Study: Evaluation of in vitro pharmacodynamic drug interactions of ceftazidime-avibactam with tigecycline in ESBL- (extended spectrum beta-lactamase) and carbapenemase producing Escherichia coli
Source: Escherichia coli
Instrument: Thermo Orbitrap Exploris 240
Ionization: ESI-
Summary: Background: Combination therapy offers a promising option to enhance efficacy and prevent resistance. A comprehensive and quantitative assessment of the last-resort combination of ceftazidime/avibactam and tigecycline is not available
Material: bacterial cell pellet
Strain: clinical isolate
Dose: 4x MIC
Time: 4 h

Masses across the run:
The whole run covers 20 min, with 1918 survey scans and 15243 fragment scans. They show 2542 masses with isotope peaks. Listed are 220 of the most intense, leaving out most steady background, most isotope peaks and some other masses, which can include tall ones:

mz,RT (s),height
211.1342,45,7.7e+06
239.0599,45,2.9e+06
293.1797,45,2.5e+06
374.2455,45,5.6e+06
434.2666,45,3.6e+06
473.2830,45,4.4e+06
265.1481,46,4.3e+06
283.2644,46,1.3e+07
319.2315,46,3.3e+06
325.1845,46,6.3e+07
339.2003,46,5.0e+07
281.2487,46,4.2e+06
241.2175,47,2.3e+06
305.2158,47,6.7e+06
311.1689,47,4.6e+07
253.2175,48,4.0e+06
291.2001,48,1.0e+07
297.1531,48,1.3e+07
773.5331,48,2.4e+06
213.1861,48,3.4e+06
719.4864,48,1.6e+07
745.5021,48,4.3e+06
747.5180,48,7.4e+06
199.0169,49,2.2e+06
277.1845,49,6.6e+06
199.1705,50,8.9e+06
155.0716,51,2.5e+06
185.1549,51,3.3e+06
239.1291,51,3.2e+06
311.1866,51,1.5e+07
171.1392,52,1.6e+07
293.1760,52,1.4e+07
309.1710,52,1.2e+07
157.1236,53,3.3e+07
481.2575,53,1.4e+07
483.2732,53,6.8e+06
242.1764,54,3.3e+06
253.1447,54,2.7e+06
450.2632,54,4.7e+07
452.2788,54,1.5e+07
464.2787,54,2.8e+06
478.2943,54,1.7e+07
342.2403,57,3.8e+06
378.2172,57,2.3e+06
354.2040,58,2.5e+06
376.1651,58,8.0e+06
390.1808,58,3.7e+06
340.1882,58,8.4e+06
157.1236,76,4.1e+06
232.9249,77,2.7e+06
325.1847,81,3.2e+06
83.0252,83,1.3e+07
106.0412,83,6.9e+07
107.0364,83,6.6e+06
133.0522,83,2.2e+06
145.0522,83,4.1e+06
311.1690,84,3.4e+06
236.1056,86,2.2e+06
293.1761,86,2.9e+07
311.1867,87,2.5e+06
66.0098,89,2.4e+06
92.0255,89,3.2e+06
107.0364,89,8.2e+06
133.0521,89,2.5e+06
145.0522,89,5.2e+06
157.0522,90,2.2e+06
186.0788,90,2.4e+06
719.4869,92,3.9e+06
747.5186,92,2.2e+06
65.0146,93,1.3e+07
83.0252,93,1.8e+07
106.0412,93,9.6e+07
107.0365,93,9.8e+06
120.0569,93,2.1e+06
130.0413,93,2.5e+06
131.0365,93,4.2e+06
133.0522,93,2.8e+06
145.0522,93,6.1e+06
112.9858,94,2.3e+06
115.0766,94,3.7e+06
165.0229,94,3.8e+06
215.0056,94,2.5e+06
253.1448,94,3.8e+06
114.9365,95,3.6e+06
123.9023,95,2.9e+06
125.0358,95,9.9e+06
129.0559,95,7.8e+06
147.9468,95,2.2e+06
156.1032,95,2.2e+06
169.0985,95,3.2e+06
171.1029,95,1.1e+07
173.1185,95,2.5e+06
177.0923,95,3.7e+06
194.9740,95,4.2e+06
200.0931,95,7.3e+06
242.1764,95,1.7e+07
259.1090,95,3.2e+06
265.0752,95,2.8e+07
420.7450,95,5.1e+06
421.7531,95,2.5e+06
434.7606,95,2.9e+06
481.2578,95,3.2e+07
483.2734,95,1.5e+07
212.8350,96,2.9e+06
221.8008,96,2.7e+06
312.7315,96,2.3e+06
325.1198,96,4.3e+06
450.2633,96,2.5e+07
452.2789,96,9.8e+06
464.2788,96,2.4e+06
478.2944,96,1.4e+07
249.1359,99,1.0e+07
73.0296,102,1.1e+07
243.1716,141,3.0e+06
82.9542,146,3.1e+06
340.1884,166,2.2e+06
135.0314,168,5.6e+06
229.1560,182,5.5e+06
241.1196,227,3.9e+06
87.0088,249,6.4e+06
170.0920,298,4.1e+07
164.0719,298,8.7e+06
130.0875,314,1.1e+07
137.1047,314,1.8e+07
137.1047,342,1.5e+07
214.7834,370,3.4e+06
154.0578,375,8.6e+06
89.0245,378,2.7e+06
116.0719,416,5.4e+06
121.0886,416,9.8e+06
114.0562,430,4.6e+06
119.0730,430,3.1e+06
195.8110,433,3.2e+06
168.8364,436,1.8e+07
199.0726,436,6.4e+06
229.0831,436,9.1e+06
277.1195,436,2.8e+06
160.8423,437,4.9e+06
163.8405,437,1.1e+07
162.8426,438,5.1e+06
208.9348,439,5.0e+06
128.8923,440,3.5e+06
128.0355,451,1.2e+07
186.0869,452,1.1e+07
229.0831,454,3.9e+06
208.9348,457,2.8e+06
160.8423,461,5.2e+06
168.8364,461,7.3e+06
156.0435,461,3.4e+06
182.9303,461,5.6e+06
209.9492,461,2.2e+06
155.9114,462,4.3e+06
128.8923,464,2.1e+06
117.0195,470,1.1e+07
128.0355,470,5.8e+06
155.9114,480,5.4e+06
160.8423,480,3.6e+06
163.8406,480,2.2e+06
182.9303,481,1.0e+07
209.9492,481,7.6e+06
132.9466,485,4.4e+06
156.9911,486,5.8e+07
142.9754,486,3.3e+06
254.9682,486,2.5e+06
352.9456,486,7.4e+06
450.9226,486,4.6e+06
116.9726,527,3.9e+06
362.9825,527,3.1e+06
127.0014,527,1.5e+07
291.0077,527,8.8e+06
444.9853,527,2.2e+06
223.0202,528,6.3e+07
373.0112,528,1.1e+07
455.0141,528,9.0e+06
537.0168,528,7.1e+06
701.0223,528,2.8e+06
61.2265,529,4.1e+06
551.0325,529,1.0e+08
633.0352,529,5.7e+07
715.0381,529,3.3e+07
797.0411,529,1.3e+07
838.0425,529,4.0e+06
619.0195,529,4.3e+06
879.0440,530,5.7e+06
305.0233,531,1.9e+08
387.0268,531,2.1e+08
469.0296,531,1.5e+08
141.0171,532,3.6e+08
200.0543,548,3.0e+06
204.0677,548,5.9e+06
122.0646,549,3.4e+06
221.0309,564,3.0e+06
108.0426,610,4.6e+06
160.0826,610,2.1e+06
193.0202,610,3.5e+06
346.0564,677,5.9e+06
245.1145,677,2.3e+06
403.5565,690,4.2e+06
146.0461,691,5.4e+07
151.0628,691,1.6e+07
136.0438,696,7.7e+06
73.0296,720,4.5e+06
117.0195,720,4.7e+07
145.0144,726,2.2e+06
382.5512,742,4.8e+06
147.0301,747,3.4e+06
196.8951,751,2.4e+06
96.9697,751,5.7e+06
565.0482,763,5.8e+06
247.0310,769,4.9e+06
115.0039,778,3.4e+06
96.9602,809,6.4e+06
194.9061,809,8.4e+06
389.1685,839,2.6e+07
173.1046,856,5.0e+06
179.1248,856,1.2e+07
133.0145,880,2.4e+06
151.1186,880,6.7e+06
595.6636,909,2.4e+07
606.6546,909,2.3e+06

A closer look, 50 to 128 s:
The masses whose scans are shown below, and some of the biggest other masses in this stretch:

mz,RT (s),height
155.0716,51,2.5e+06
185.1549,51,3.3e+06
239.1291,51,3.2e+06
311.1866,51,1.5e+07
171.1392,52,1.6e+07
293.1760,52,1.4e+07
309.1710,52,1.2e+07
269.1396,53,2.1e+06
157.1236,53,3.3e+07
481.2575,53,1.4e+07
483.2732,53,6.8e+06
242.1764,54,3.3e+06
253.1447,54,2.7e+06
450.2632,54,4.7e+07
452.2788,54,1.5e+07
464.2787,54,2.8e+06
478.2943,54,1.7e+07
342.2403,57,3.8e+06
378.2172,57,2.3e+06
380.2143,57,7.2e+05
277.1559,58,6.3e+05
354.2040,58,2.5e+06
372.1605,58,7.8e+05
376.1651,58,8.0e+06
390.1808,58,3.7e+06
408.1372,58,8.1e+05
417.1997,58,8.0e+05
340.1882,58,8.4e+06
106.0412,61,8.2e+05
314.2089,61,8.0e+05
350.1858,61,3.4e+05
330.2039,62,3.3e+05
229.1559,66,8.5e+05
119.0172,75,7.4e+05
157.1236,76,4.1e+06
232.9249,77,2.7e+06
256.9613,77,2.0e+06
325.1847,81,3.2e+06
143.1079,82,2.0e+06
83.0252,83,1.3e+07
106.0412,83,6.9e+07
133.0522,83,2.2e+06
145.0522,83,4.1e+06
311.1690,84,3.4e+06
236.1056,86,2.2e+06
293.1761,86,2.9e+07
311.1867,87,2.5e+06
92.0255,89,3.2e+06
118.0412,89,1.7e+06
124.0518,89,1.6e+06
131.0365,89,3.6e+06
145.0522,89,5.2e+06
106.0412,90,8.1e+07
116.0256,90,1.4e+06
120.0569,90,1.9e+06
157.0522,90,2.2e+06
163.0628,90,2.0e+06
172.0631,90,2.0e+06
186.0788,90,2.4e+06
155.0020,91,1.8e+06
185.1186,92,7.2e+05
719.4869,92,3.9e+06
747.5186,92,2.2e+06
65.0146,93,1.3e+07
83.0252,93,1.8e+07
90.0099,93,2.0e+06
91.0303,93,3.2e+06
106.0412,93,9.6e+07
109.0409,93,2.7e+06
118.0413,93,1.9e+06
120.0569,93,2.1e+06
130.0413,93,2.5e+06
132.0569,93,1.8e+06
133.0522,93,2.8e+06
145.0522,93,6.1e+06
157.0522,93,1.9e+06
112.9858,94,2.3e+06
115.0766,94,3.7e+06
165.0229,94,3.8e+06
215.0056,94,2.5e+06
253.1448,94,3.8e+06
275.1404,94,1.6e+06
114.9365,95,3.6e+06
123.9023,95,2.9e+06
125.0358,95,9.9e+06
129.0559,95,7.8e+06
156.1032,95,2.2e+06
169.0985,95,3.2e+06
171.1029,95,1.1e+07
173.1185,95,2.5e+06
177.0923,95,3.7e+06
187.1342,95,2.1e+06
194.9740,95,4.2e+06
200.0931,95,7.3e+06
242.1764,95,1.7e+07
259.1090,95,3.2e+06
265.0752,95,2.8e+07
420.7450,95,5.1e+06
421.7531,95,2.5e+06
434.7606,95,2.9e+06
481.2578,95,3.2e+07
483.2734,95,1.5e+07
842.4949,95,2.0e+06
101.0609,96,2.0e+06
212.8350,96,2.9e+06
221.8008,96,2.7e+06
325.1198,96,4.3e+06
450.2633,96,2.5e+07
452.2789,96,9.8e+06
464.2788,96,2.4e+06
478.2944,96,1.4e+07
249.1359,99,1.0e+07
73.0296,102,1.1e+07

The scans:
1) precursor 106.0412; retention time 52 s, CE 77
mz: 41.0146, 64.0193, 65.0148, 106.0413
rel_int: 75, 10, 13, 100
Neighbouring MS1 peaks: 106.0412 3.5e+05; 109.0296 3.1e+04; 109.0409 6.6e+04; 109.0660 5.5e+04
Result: Fragment formulas: 65.0148 C3HN2-, 64.0193 C4H2N-. Ion C5H4N3-, likely [M-H]- of C5H5N3; structure open. Estimated probability 0.90.
Candidates for C5H5N3 [M-H]-, with the chance of each: 0.11 5-ethynyl-1H-imidazol-2-amine, C#Cc1cnc(N)[nH]1; 0.04 CC(CC#N)=NC#N (in silico); 0.85 something else

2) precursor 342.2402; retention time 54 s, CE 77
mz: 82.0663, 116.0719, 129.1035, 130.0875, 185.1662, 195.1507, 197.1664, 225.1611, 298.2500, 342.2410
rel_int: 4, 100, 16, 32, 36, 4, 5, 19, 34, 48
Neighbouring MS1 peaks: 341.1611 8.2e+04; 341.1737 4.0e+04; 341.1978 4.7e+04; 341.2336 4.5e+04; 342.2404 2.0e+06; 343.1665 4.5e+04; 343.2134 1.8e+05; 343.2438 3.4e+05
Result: Fragments: 185.1662 C10H21N2O-, 116.0719 C5H10NO2-. The ion is C17H32N3O4-. Estimated probability 1.00.

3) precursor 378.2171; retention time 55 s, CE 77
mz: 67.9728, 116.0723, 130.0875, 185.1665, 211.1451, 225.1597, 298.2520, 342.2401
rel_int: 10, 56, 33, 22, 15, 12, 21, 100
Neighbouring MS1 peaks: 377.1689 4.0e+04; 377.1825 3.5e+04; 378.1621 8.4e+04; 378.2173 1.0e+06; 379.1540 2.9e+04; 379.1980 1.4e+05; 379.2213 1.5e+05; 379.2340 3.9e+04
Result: Fragments: 342.2401 C17H32N3O4-, 211.1451 C11H19N2O2-, 185.1665 C10H21N2O-, 130.0875 C6H12NO2-, 116.0723 C5H10NO2-. Ion C17H33ClN3O4-, likely [M+Cl]- of C17H33N3O4; structure open. Estimated probability 0.94.

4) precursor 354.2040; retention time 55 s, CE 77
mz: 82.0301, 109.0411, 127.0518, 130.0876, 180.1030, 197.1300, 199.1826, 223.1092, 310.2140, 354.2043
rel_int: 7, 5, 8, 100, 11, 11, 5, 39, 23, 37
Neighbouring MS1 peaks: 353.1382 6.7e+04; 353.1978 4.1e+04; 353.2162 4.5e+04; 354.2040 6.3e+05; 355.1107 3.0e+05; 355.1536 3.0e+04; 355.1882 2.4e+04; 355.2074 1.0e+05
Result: Fragment formulas: 223.1092 C11H15N2O3-, 130.0876 C6H12NO2-. The ion is C17H28N3O5-. Estimated probability 1.00.

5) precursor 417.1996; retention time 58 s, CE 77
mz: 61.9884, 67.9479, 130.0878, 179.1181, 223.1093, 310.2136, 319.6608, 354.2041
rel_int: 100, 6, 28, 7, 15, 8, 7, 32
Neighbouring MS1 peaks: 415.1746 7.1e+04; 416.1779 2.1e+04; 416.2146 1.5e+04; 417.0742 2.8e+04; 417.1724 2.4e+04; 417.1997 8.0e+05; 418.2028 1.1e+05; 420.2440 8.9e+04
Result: Appears at about the same time as scan 4, and together they fit one molecule, C17H29N3O5, as [M-H]- there and [M+NO3]- here. From this scan alone: Ranked ion formulas (unconfirmed): C17H29N4O8-, score 0.80. Under C17H29N4O8-: assigned product ions: 223.1093 C11H15N2O3-, 130.0878 C6H12NO2-. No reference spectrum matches.

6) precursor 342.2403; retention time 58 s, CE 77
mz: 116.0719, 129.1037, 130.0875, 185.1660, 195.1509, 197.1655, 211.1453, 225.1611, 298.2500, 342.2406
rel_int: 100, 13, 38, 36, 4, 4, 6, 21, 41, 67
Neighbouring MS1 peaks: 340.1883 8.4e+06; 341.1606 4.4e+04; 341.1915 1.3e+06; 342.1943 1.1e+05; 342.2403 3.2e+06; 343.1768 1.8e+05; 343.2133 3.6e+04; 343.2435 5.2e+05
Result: Comes out with scan 3, and the two masses fit one molecule, C17H33N3O4, as [M+Cl]- there and [M-H]- here. So this ion is probably C17H32N3O4-.

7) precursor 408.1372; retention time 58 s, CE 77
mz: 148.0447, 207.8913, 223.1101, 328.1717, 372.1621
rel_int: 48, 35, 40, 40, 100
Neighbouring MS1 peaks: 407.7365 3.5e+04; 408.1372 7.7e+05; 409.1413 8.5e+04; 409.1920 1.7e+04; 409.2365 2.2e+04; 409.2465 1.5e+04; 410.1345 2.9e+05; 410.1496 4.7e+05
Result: The ion is C16H27ClN3O5S-. Another ion of the same compound would help confirm this.

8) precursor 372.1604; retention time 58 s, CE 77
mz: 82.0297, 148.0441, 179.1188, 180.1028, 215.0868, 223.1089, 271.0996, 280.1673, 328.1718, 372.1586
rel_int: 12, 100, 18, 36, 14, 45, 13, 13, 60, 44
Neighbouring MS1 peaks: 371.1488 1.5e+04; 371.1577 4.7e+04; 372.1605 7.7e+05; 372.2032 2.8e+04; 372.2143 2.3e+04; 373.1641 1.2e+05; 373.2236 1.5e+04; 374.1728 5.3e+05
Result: Fragment formulas: 223.1089 C11H15N2O3-, 180.1028 C10H14NO2-, 179.1188 C10H15N2O-, 148.0441 C5H10NO2S-. The ion is C16H26N3O5S-. Estimated probability 0.97.

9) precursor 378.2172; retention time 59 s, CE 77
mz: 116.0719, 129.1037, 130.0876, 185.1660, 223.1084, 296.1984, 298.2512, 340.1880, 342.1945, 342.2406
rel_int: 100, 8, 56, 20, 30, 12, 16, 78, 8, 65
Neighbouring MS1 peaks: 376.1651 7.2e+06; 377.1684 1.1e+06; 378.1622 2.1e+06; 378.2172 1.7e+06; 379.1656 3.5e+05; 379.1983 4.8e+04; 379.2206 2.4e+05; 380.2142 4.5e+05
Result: Peaks explained: 342.2406 C17H32N3O4-, 185.1660 C10H21N2O-, 130.0876 C6H12NO2-, 116.0719 C5H10NO2-. Ion C17H33ClN3O4-, likely [M+Cl]- of C17H33N3O4; structure open. Estimated probability 0.93.

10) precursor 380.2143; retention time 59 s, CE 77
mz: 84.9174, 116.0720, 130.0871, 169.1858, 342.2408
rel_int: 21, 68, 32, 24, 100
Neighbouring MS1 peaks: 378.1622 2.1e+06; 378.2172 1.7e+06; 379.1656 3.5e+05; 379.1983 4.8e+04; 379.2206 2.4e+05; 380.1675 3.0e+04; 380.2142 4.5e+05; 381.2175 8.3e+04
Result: Ion C17H33ClN3O4-, likely [M+Cl]- of C17H33N3O4; structure open. What was isolated is the M+2 isotope of that ion. Estimated probability 0.86.

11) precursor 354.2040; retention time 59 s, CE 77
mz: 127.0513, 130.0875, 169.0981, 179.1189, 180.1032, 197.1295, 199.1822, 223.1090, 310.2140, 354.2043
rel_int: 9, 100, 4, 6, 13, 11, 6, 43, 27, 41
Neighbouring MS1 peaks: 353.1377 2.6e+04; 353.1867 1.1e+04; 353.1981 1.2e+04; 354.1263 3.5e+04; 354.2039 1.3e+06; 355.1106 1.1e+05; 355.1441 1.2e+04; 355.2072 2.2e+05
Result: Peaks explained: 310.2140 C16H28N3O3-, 223.1090 C11H15N2O3-, 180.1032 C10H14NO2-, 130.0875 C6H12NO2-. The ion is C17H28N3O5-. Estimated probability 1.00.

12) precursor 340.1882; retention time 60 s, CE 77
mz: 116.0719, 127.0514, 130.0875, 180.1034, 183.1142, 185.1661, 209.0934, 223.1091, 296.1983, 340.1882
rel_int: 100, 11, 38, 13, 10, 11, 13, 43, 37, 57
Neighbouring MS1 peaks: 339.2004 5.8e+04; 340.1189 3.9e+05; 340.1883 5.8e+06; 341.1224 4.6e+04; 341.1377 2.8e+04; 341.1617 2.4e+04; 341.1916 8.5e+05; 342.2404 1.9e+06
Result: Assigned ions: 223.1091 C11H15N2O3-, 116.0719 C5H10NO2-. The ion is C16H26N3O5-. Estimated probability 0.99.

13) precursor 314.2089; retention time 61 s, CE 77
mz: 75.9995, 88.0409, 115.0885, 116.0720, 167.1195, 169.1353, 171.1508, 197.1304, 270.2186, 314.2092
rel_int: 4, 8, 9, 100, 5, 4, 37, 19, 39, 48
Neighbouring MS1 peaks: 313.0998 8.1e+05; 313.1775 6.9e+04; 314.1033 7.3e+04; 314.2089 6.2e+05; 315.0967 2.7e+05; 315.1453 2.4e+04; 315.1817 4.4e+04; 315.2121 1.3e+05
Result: Losses from the precursor: CO2 to 270.2186. Fragment formulas: 270.2186 C14H28N3O2-, 116.0720 C5H10NO2-. [M-H]- of C15H29N3O4; probably CC(C)C(N)C(=O)NC(C(=O)NC(C(=O)O)C(C)C)C(C)C or a near isomer. Estimated probability 0.71. Class: Polypeptides.

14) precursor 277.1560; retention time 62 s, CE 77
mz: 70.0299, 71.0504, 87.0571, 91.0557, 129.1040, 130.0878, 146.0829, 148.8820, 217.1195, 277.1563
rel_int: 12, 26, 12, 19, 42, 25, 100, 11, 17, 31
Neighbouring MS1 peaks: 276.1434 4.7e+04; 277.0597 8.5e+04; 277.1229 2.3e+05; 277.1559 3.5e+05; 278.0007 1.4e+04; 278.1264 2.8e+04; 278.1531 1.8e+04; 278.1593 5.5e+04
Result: Fragment formulas: 146.0829 C6H12NO3-, 130.0878 C6H12NO2-, 129.1040 C6H13N2O-, 71.0504 C4H7O-. Ion C15H21N2O3-, likely [M-H]- of C15H22N2O3; structure open. Estimated probability 0.75. Class: Carboxylic acids and derivatives.

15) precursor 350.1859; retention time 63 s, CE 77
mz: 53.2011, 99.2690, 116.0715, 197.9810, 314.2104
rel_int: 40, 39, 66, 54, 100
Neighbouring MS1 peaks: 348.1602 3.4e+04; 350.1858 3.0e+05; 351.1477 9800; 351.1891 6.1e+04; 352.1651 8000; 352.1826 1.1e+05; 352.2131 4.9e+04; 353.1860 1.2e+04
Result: Appears at about the same time as scan 13, and the two masses fit one molecule, C15H29N3O4, as [M-H]- there and [M+Cl]- here. The ion is then C15H29ClN3O4-.

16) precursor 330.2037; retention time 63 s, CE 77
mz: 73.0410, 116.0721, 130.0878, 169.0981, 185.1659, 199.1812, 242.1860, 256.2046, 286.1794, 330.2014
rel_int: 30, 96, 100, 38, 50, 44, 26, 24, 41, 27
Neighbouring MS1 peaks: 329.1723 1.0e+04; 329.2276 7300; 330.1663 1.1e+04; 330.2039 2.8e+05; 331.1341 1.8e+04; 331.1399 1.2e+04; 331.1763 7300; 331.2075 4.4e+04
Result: Fragment formulas: 130.0878 C6H12NO2-, 116.0721 C5H10NO2-. Ion C15H28N3O5-, likely [M-H]- of C15H29N3O5; structure open. Estimated probability 0.94.
Candidates for C15H29N3O5 [M-H]-, with the chance of each: 0.07 Thr-Leu-Val, CC(C)CC(NC(=O)C(N)C(C)O)C(=O)NC(C(=O)O)C(C)C; 0.07 Thr-Ile-Val, CCC(C)C(NC(=O)C(N)C(C)O)C(=O)NC(C(=O)O)C(C)C; 0.86 something else

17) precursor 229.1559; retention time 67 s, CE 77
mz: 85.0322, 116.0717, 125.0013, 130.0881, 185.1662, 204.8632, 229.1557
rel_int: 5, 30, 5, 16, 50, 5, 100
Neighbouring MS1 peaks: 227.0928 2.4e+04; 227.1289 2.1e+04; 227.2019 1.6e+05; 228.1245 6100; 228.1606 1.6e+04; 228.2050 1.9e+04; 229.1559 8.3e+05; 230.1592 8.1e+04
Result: Fragments: 185.1662 C10H21N2O-, 130.0881 C6H12NO2-, 116.0717 C5H10NO2-. Ion C11H21N2O3-, likely [M-H]- of C11H22N2O3; structure open. Estimated probability 0.99. Class: Carboxylic acids and derivatives.
Candidates for C11H22N2O3 [M-H]-, with the chance of each: 0.24 Valylleucine, CC(C)CC(NC(=O)C(N)C(C)C)C(=O)O; 0.15 ValylIsoleucine, CCC(C)C(NC(=O)C(N)C(C)C)C(=O)O; 0.03 Leucylvaline, CC(C)CC(N)C(=O)NC(C(=O)O)C(C)C; 0.58 something else

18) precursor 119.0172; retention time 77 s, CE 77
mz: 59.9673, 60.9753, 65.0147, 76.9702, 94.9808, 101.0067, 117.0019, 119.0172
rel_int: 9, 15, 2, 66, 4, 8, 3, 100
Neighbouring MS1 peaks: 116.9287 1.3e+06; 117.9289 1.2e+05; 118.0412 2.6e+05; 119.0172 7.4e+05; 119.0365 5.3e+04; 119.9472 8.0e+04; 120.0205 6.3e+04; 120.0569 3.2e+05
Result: Assigned product ions: 101.0067 C4H5OS-, 76.9702 CHO2S-, 60.9753 CHOS-. Ion formula probably C4H7O2S-. Estimated probability 0.51. Class: Sulfonyls.

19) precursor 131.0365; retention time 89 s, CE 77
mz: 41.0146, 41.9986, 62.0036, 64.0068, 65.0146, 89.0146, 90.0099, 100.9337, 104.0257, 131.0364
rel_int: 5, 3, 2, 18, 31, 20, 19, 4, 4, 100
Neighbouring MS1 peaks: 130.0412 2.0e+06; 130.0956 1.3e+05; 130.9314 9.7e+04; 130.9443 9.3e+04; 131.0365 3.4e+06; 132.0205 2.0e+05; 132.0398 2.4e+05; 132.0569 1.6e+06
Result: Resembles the [M-H]- spectrum of Purine (c1ncc2[nH]cnc2n1, m/z 119.0363); the precursor differs by +C. (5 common, 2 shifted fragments) Likely C6H4N4, observed as [M-H]-. The link is tentative.

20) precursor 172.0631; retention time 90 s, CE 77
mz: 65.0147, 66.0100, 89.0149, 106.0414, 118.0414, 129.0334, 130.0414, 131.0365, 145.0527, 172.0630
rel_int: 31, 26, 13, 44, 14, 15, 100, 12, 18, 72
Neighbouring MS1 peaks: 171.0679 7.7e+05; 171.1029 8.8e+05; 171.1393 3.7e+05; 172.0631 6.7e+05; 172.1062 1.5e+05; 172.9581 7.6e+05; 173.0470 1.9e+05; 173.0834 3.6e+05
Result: Assigned product ions: 130.0414 C7H4N3-, 106.0414 C5H4N3-. The ion is C8H6N5-. Estimated probability 1.00.

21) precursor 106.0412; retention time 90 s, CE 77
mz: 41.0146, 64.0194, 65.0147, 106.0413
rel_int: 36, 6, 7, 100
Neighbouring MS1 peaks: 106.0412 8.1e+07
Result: Peaks explained: 65.0147 C3HN2-, 64.0194 C4H2N-. Ion C5H4N3-, likely [M-H]- of C5H5N3; structure open. Estimated probability 0.90.
Candidates for C5H5N3 [M-H]-, with the chance of each: 0.06 5-ethynyl-1H-imidazol-2-amine, C#Cc1cnc(N)[nH]1; 0.04 CC(CC#N)=NC#N (in silico); 0.90 something else

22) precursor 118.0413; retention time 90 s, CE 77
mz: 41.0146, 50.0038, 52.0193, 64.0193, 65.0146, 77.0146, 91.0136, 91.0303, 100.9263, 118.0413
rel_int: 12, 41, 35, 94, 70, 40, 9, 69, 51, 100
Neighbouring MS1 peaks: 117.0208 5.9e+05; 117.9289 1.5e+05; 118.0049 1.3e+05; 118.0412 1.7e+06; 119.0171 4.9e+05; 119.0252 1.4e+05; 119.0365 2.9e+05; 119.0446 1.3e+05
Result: Fragment formulas: 65.0146 C3HN2-, 64.0193 C4H2N-. The ion is C6H4N3-. Estimated probability 1.00.

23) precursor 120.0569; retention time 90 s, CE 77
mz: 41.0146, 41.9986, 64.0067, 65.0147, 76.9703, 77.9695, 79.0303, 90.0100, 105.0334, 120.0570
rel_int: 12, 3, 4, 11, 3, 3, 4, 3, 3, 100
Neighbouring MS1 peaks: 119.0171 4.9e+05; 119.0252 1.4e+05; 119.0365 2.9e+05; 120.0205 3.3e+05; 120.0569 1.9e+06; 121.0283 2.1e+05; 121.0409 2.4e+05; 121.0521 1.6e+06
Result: Fragment formulas: 90.0100 C4N3-, 79.0303 C4H3N2-, 65.0147 C3HN2-. The ion is C6H6N3-. Estimated probability 1.00.

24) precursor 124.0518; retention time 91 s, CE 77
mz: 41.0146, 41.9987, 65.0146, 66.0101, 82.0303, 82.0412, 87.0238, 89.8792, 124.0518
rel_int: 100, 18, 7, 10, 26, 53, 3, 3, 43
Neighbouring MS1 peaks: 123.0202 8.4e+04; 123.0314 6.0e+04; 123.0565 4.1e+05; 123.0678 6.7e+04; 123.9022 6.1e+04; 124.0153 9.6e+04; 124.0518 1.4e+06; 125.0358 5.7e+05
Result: Assigned product ions: 82.0412 C3H4N3-, 82.0303 C4H4NO-, 65.0146 C3HN2-, 41.9987 CNO-. The ion is C5H6N3O-. Estimated probability 1.00.

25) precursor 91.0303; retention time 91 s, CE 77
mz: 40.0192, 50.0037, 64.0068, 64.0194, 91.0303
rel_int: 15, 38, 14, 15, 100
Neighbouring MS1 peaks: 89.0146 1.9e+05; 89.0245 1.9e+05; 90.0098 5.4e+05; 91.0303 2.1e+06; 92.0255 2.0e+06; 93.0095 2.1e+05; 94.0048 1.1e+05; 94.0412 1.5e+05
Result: Fragments: 64.0194 C4H2N-, 50.0037 C3N-. The ion is C5H3N2-. Estimated probability 1.00.

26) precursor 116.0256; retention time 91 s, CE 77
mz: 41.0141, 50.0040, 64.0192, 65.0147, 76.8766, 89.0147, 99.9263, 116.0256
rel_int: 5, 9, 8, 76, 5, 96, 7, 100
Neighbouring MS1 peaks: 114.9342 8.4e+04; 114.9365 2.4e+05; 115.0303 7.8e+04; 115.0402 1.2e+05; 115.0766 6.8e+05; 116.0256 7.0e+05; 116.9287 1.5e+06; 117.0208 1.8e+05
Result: Ion C6H2N3-, likely [M-H]- of C6H3N3; structure open. Estimated probability 0.98.
Candidates for C6H3N3 [M-H]-, with the chance of each: 0.42 prop-2-ene-1,1,3-tricarbonitrile, N#CC=CC(C#N)C#N; 0.05 1H-pyrrole-3,4-dicarbonitrile, N#Cc1c[nH]cc1C#N; 0.53 something else

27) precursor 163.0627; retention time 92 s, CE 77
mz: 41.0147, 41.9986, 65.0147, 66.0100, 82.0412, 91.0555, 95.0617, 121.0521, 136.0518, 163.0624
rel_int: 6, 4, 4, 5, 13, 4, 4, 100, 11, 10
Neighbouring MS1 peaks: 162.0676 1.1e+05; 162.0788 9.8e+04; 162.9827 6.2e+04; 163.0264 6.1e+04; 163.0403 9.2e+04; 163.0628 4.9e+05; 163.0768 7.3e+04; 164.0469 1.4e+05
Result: Fragment formulas: 136.0518 C6H6N3O-, 121.0521 C5H5N4-, 82.0412 C3H4N3-, 41.9986 CNO-. Ion C7H7N4O-, likely [M-H]- of C7H8N4O; structure open. Estimated probability 0.96.
Candidates for C7H8N4O [M-H]-, with the chance of each: 0.13 2,5-dimethyl-1H-[1,2,4]triazolo[1,5-a]pyrimidin-7-one, Cc1cc(=O)n2[nH]c(C)nc2n1; 0.03 2-amino-5-methyl-6H-pyrazolo[1,5-a]pyrimidin-7-one, CC1=Nc2cc(N)nn2C(=O)C1; 0.84 something else

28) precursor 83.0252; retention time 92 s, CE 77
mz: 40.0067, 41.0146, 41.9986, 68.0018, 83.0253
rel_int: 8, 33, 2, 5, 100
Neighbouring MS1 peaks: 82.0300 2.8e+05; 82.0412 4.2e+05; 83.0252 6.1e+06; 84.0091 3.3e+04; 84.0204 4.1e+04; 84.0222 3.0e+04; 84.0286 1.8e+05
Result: Ion C3H3N2O-, likely [M-H]- of C3H4N2O; structure open. Estimated probability 0.99.
Candidates for C3H4N2O [M-H]-, with the chance of each: 0.43 N-cyanoacetamide, CC(=O)NC#N; 0.57 something else

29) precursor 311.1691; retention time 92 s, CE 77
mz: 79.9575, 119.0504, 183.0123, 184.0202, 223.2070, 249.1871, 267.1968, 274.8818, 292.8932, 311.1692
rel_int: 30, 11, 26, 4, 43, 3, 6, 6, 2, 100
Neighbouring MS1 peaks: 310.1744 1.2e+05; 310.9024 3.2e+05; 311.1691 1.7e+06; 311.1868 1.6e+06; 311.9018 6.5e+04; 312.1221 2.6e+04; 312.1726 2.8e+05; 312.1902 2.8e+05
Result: Ion C17H27O3S-, likely [M-H]- of C17H28O3S; structure open. Estimated probability 0.98. Class: Benzene and substituted derivatives.
Candidates for C17H28O3S [M-H]-, with the chance of each: 0.08 4-undecan-3-ylbenzenesulfonic acid, CCCCCCCCC(CC)c1ccc(S(=O)(=O)O)cc1; 0.08 4-undecan-2-ylbenzenesulfonic acid, CCCCCCCCCC(C)c1ccc(S(=O)(=O)O)cc1; 0.84 something else

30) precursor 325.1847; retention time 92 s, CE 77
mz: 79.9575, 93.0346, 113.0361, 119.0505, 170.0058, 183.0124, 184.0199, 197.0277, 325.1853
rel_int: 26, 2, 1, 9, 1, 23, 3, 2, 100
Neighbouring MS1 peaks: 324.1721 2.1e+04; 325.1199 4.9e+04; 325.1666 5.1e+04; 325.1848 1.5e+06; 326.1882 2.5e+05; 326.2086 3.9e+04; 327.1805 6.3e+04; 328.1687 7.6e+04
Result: Peaks explained: 183.0124 C8H7O3S-, 119.0505 C8H7O-. Ion C18H29O3S-, likely [M-H]- of C18H30O3S; structure open. Estimated probability 0.99. Class: Benzene and substituted derivatives.
Candidates for C18H30O3S [M-H]-, with the chance of each: 0.14 4-dodecan-3-ylbenzenesulfonic acid, CCCCCCCCCC(CC)c1ccc(S(=O)(=O)O)cc1; 0.05 2-dodecan-3-ylbenzenesulfonic acid, CCCCCCCCCC(CC)c1ccccc1S(=O)(=O)O; 0.05 4-dodecan-2-ylbenzenesulfonic acid, CCCCCCCCCCC(C)c1ccc(S(=O)(=O)O)cc1; 0.76 something else

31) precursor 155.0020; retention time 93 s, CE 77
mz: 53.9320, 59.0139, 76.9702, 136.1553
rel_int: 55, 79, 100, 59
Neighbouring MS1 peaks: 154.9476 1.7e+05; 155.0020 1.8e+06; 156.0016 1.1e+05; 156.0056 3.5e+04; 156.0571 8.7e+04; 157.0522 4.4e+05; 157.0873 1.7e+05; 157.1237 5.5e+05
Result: Fragment formulas: 76.9702 CHO2S-, 59.0139 C2H3O2-. The ion is C3H7O5S-. Estimated probability 0.91.

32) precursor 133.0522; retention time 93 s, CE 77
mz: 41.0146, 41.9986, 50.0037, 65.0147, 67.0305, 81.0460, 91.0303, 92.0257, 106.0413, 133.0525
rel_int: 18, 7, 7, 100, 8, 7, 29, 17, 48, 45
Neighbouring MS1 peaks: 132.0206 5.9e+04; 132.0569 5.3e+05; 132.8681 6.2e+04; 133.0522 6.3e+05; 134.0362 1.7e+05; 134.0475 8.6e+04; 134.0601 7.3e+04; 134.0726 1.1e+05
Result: Assigned ions: 106.0413 C5H4N3-, 92.0257 C4H2N3-, 91.0303 C5H3N2-, 65.0147 C3HN2-. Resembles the [M-H]- spectrum of Adenine (Nc1ncnc2[nH]cnc12, m/z 134.0472); the precursor differs by +CH -N. (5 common, 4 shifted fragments) Ion C6H5N4-, neutral C6H6N4. The link is tentative.

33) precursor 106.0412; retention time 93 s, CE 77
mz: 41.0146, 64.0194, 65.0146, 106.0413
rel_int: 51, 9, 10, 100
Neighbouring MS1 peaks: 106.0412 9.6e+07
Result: Assigned product ions: 65.0146 C3HN2-, 64.0194 C4H2N-. The ion is C5H4N3-. Estimated probability 1.00.

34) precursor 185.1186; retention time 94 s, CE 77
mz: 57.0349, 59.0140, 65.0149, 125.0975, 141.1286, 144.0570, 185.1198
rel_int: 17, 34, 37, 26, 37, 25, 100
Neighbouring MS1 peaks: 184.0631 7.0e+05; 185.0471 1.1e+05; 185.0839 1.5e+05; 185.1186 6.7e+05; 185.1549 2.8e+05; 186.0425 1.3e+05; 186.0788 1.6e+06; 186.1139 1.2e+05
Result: Peaks explained: 141.1286 C9H17O-, 125.0975 C8H13O-, 59.0140 C2H3O2-. The ion is C10H17O3-. Estimated probability 0.97.

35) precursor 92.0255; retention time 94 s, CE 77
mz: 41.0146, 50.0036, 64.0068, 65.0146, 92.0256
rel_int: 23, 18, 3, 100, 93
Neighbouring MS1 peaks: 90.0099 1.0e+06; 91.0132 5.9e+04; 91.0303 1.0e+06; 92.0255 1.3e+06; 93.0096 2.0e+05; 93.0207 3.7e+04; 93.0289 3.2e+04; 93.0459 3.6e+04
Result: Fragments: 65.0146 C3HN2-, 50.0036 C3N-. Ion C4H2N3-, likely [M-H]- of C4H3N3; structure open. Estimated probability 0.99.

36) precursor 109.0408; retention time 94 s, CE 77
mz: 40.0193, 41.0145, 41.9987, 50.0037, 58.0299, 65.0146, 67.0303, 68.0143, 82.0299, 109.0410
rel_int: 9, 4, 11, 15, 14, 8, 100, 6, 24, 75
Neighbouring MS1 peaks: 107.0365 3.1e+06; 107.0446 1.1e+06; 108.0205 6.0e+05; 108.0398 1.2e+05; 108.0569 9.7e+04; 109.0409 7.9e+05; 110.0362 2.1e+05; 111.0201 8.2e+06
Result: Ion C5H5N2O-, likely [M-H]- of C5H6N2O; structure open. Estimated probability 0.99.
Candidates for C5H6N2O [M-H]-, with the chance of each: 0.31 N-[(Z)-2-cyanoethenyl]acetamide, CC(=O)NC=CC#N; 0.08 N-(1-cyanoethenyl)acetamide, C=C(C#N)NC(C)=O; 0.61 something else

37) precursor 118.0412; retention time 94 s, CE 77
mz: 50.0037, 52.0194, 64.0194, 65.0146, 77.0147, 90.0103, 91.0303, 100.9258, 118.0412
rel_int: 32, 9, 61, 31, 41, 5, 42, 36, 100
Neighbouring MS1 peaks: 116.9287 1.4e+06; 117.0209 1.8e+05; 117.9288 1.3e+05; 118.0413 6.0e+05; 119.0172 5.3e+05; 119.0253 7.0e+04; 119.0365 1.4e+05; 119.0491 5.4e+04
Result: Peaks explained: 91.0303 C5H3N2-, 77.0147 C4HN2-, 64.0194 C4H2N-. The ion is C6H4N3-. Estimated probability 1.00.

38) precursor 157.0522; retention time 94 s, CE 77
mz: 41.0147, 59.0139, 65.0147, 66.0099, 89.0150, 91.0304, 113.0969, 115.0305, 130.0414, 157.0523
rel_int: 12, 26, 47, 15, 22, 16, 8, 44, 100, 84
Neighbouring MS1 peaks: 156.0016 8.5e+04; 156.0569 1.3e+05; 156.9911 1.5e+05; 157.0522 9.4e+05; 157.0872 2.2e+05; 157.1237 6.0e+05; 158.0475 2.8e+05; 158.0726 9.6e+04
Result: Ion C8H5N4-, likely [M-H]- of C8H6N4; structure open. Estimated probability 0.96.
Candidates for C8H6N4 [M-H]-, with the chance of each: 0.34 [3-(cyanoamino)phenyl]cyanamide, N#CNc1cccc(NC#N)c1; 0.11 1H-benzimidazol-2-ylcyanamide, N#CNc1nc2ccccc2[nH]1; 0.04 2-amino-3H-benzimidazole-5-carbonitrile, N#Cc1ccc2nc(N)[nH]c2c1; 0.04 [2-(cyanoamino)phenyl]cyanamide, N#CNc1ccccc1NC#N; 0.47 something else

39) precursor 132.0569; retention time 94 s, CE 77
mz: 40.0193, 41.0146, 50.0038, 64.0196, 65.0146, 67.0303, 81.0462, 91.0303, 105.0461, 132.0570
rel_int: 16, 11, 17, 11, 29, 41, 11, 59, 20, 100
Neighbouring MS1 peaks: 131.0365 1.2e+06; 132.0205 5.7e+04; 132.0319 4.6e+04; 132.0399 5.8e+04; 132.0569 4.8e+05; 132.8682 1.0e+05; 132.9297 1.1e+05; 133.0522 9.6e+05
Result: Peaks explained: 91.0303 C5H3N2-, 67.0303 C3H3N2-. Ion C7H6N3-, likely [M-H]- of C7H7N3; structure open. Estimated probability 0.96.
Candidates for C7H7N3 [M-H]-, with the chance of each: 0.09 imidazo[1,2-a]pyridin-5-amine, Nc1cccc2nccn12; 0.08 1-(1H-pyrrol-2-yl)imidazole, c1c[nH]c(-n2ccnc2)c1; 0.03 1-(1H-pyrrol-3-yl)imidazole, c1cn(-c2cc[nH]c2)cn1; 0.80 something else

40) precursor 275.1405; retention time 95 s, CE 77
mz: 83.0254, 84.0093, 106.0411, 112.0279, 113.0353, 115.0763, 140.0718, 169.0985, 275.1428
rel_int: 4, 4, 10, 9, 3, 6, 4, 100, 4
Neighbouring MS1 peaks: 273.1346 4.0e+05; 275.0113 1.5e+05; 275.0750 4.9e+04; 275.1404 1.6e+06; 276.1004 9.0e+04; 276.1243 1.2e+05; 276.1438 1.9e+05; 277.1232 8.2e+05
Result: Formula C15H20N2O3, ion [M-H]-. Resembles Cyclo(Tyr-Leu) (CC(C)CC1NC(=O)C(Cc2ccc(O)cc2)NC1=O) but not peak for peak; possibly an isomer. (Organic acids and derivatives > Carboxylic acids and derivatives)

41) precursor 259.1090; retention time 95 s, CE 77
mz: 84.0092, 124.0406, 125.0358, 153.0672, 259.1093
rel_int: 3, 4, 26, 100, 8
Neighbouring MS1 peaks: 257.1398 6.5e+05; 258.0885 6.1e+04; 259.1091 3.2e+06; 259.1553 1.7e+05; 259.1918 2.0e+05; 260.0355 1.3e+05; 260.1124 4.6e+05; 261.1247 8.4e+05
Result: Assigned product ions: 153.0672 C7H9N2O2-, 125.0358 C5H5N2O2-, 124.0406 C6H6NO2-. [M-H]-, C14H16N2O3, c1(CC2NC(=O)C3CCCN3C2=O)ccc(O)cc1, cyclo(tyrosyl-prolyl) [level 2]. Belongs to Organic acids and derivatives > Carboxylic acids and derivatives.

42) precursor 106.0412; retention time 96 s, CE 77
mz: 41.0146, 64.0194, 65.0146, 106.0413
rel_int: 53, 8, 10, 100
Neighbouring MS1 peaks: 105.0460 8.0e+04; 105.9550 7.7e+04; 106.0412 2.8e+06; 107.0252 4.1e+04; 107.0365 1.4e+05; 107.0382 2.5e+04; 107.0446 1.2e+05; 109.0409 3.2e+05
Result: Fragment formulas: 65.0146 C3HN2-, 64.0194 C4H2N-. The ion is C5H4N3-. Estimated probability 1.00.

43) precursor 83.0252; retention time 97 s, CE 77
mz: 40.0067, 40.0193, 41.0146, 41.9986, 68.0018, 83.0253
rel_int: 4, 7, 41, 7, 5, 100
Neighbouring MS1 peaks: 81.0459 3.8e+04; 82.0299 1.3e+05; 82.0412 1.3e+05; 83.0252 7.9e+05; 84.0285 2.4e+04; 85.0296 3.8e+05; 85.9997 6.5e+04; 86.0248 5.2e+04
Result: Fragments: 41.9986 CNO-, 40.0193 C2H2N-. Ion C3H3N2O-, likely [M-H]- of C3H4N2O; structure open. Estimated probability 0.98.
Candidates for C3H4N2O [M-H]-, with the chance of each: 0.25 N-cyanoacetamide, CC(=O)NC#N; 0.75 something else

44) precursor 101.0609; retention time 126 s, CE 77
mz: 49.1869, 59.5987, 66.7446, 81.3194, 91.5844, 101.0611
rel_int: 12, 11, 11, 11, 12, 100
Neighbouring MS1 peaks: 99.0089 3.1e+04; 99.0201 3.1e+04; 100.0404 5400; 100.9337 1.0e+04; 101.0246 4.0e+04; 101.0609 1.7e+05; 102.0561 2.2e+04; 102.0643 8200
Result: The ion is C5H9O2-. A better scan would help confirm this.

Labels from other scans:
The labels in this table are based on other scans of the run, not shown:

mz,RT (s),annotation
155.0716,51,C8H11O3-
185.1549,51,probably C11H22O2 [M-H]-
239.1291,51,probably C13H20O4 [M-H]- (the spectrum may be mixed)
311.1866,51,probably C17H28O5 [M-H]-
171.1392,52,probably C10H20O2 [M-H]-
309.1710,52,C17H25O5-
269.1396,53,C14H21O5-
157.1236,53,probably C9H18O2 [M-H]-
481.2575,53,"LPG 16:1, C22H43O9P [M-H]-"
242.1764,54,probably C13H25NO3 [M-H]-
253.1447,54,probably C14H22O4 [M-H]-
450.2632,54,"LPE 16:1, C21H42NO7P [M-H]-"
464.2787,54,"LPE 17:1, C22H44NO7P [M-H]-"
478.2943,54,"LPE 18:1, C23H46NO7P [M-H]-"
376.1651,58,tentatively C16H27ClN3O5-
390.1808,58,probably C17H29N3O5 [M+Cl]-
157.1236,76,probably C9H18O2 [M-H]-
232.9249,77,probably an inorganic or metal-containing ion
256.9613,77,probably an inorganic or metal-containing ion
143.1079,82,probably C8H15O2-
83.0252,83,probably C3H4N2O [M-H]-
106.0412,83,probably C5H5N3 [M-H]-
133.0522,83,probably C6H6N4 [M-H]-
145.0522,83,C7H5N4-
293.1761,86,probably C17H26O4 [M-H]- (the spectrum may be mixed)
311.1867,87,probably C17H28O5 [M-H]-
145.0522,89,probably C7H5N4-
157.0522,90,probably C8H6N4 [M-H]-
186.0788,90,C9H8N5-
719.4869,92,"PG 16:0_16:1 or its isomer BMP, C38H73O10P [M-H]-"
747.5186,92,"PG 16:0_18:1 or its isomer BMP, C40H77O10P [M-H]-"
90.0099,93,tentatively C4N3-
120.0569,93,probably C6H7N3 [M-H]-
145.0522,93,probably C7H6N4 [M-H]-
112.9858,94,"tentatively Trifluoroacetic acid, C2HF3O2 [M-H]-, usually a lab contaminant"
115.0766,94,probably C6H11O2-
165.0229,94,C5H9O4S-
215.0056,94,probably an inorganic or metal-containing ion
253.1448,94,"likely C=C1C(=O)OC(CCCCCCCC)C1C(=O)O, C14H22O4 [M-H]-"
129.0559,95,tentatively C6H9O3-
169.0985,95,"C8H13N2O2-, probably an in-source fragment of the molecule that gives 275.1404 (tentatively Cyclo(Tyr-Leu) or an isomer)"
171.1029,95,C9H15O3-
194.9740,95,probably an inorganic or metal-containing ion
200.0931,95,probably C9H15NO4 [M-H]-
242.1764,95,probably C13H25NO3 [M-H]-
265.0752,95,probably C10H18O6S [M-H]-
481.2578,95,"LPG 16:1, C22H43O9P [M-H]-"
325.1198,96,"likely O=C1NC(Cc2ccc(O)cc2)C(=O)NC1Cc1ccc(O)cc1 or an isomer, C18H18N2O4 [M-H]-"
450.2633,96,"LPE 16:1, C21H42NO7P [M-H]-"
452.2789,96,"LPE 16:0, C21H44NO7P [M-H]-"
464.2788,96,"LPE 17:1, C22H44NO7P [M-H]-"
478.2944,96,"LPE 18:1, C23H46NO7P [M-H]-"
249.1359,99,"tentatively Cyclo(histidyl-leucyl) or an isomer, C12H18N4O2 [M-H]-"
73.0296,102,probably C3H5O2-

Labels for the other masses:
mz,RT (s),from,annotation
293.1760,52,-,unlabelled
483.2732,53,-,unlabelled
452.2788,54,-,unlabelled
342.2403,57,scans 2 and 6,probably C17H33N3O4 [M-H]-
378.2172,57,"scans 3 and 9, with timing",probably [M+Cl]- of the molecule that gives 342.2403 (C17H33N3O4)
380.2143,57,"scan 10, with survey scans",probably an isotope peak of 378.2172
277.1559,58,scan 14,probably C15H22N2O3 [M-H]-
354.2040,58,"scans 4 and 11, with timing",probably [M-H]- of the molecule that gives 390.1808 (C17H29N3O5)
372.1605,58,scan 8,C16H26N3O5S-
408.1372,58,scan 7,probably C16H27ClN3O5S-
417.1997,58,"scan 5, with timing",probably [M+NO3]- of the molecule that gives 390.1808 (C17H29N3O5)
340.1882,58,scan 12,C16H26N3O5-
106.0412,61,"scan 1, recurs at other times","probably C5H5N3 [M-H]- (perhaps background, or a peak's tail)"
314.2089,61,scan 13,"likely CC(C)C(N)C(=O)NC(C(=O)NC(C(=O)O)C(C)C)C(C)C or an isomer, C15H29N3O4 [M-H]-"
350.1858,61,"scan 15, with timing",probably [M+Cl]- of the molecule that gives 314.2089 (likely CC(C)C(N)C(=O)NC(C(=O)NC(C(=O)O)C(C)C)C(C)C or an isomer)
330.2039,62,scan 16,probably C15H29N3O5 [M-H]-
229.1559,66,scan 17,probably C11H22N2O3 [M-H]-
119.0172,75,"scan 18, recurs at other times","tentatively C4H7O2S- (perhaps background, or a peak's tail)"
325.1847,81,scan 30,probably C18H30O3S [M-H]-
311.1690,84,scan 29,probably C17H28O3S [M-H]-
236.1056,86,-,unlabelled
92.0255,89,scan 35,probably C4H3N3 [M-H]-
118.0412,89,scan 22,C6H4N3-
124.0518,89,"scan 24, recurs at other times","C5H6N3O- (perhaps background, or a peak's tail)"
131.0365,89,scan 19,probably C6H4N4 [M-H]-
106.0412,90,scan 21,probably C5H5N3 [M-H]-
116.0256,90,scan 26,probably C6H3N3 [M-H]-
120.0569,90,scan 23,C6H6N3-
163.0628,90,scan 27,probably C7H8N4O [M-H]-
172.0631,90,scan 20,C8H6N5-
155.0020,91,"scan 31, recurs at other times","C3H7O5S- (perhaps background, or a peak's tail)"
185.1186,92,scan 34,C10H17O3-
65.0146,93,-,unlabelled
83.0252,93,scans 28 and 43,probably C3H4N2O [M-H]-
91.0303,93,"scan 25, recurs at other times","C5H3N2- (perhaps background, or a peak's tail)"
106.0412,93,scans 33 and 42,C5H4N3-
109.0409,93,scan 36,probably C5H6N2O [M-H]-
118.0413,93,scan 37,C6H4N3-
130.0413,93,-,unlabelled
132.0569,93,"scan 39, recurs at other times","probably C7H7N3 [M-H]- (perhaps background, or a peak's tail)"
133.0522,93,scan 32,probably C6H6N4 [M-H]-
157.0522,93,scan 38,probably C8H6N4 [M-H]-
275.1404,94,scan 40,"tentatively Cyclo(Tyr-Leu) or an isomer, C15H20N2O3 [M-H]-"
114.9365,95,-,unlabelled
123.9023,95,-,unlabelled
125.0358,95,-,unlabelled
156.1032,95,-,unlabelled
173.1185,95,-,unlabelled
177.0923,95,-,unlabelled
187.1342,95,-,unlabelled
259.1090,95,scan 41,"putatively cyclo(tyrosyl-prolyl), C14H16N2O3 [M-H]-"
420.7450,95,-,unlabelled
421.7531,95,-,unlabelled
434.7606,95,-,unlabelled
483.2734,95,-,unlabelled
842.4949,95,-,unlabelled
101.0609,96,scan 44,probably C5H9O2-
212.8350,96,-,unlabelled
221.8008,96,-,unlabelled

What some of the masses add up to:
- At 57 s, 2 masses probably come from one molecule, C17H33N3O4: 342.2403 [M-H]- and 378.2172 [M+Cl]-.
- At 58 s, 3 masses probably come from one molecule, C17H29N3O5: 390.1808 [M+Cl]-, 354.2040 [M-H]- and 417.1997 [M+NO3]-.
- At 61 s, 2 masses probably come from one molecule, likely CC(C)C(N)C(=O)NC(C(=O)NC(C(=O)O)C(C)C)C(C)C or an isomer (C15H29N3O4): 314.2089 [M-H]- and 350.1858 [M+Cl]-.
- At 94 s, 2 masses probably come from one molecule, tentatively Cyclo(Tyr-Leu) or an isomer (C15H20N2O3): 275.1404 [M-H]- and 169.0985 fragment.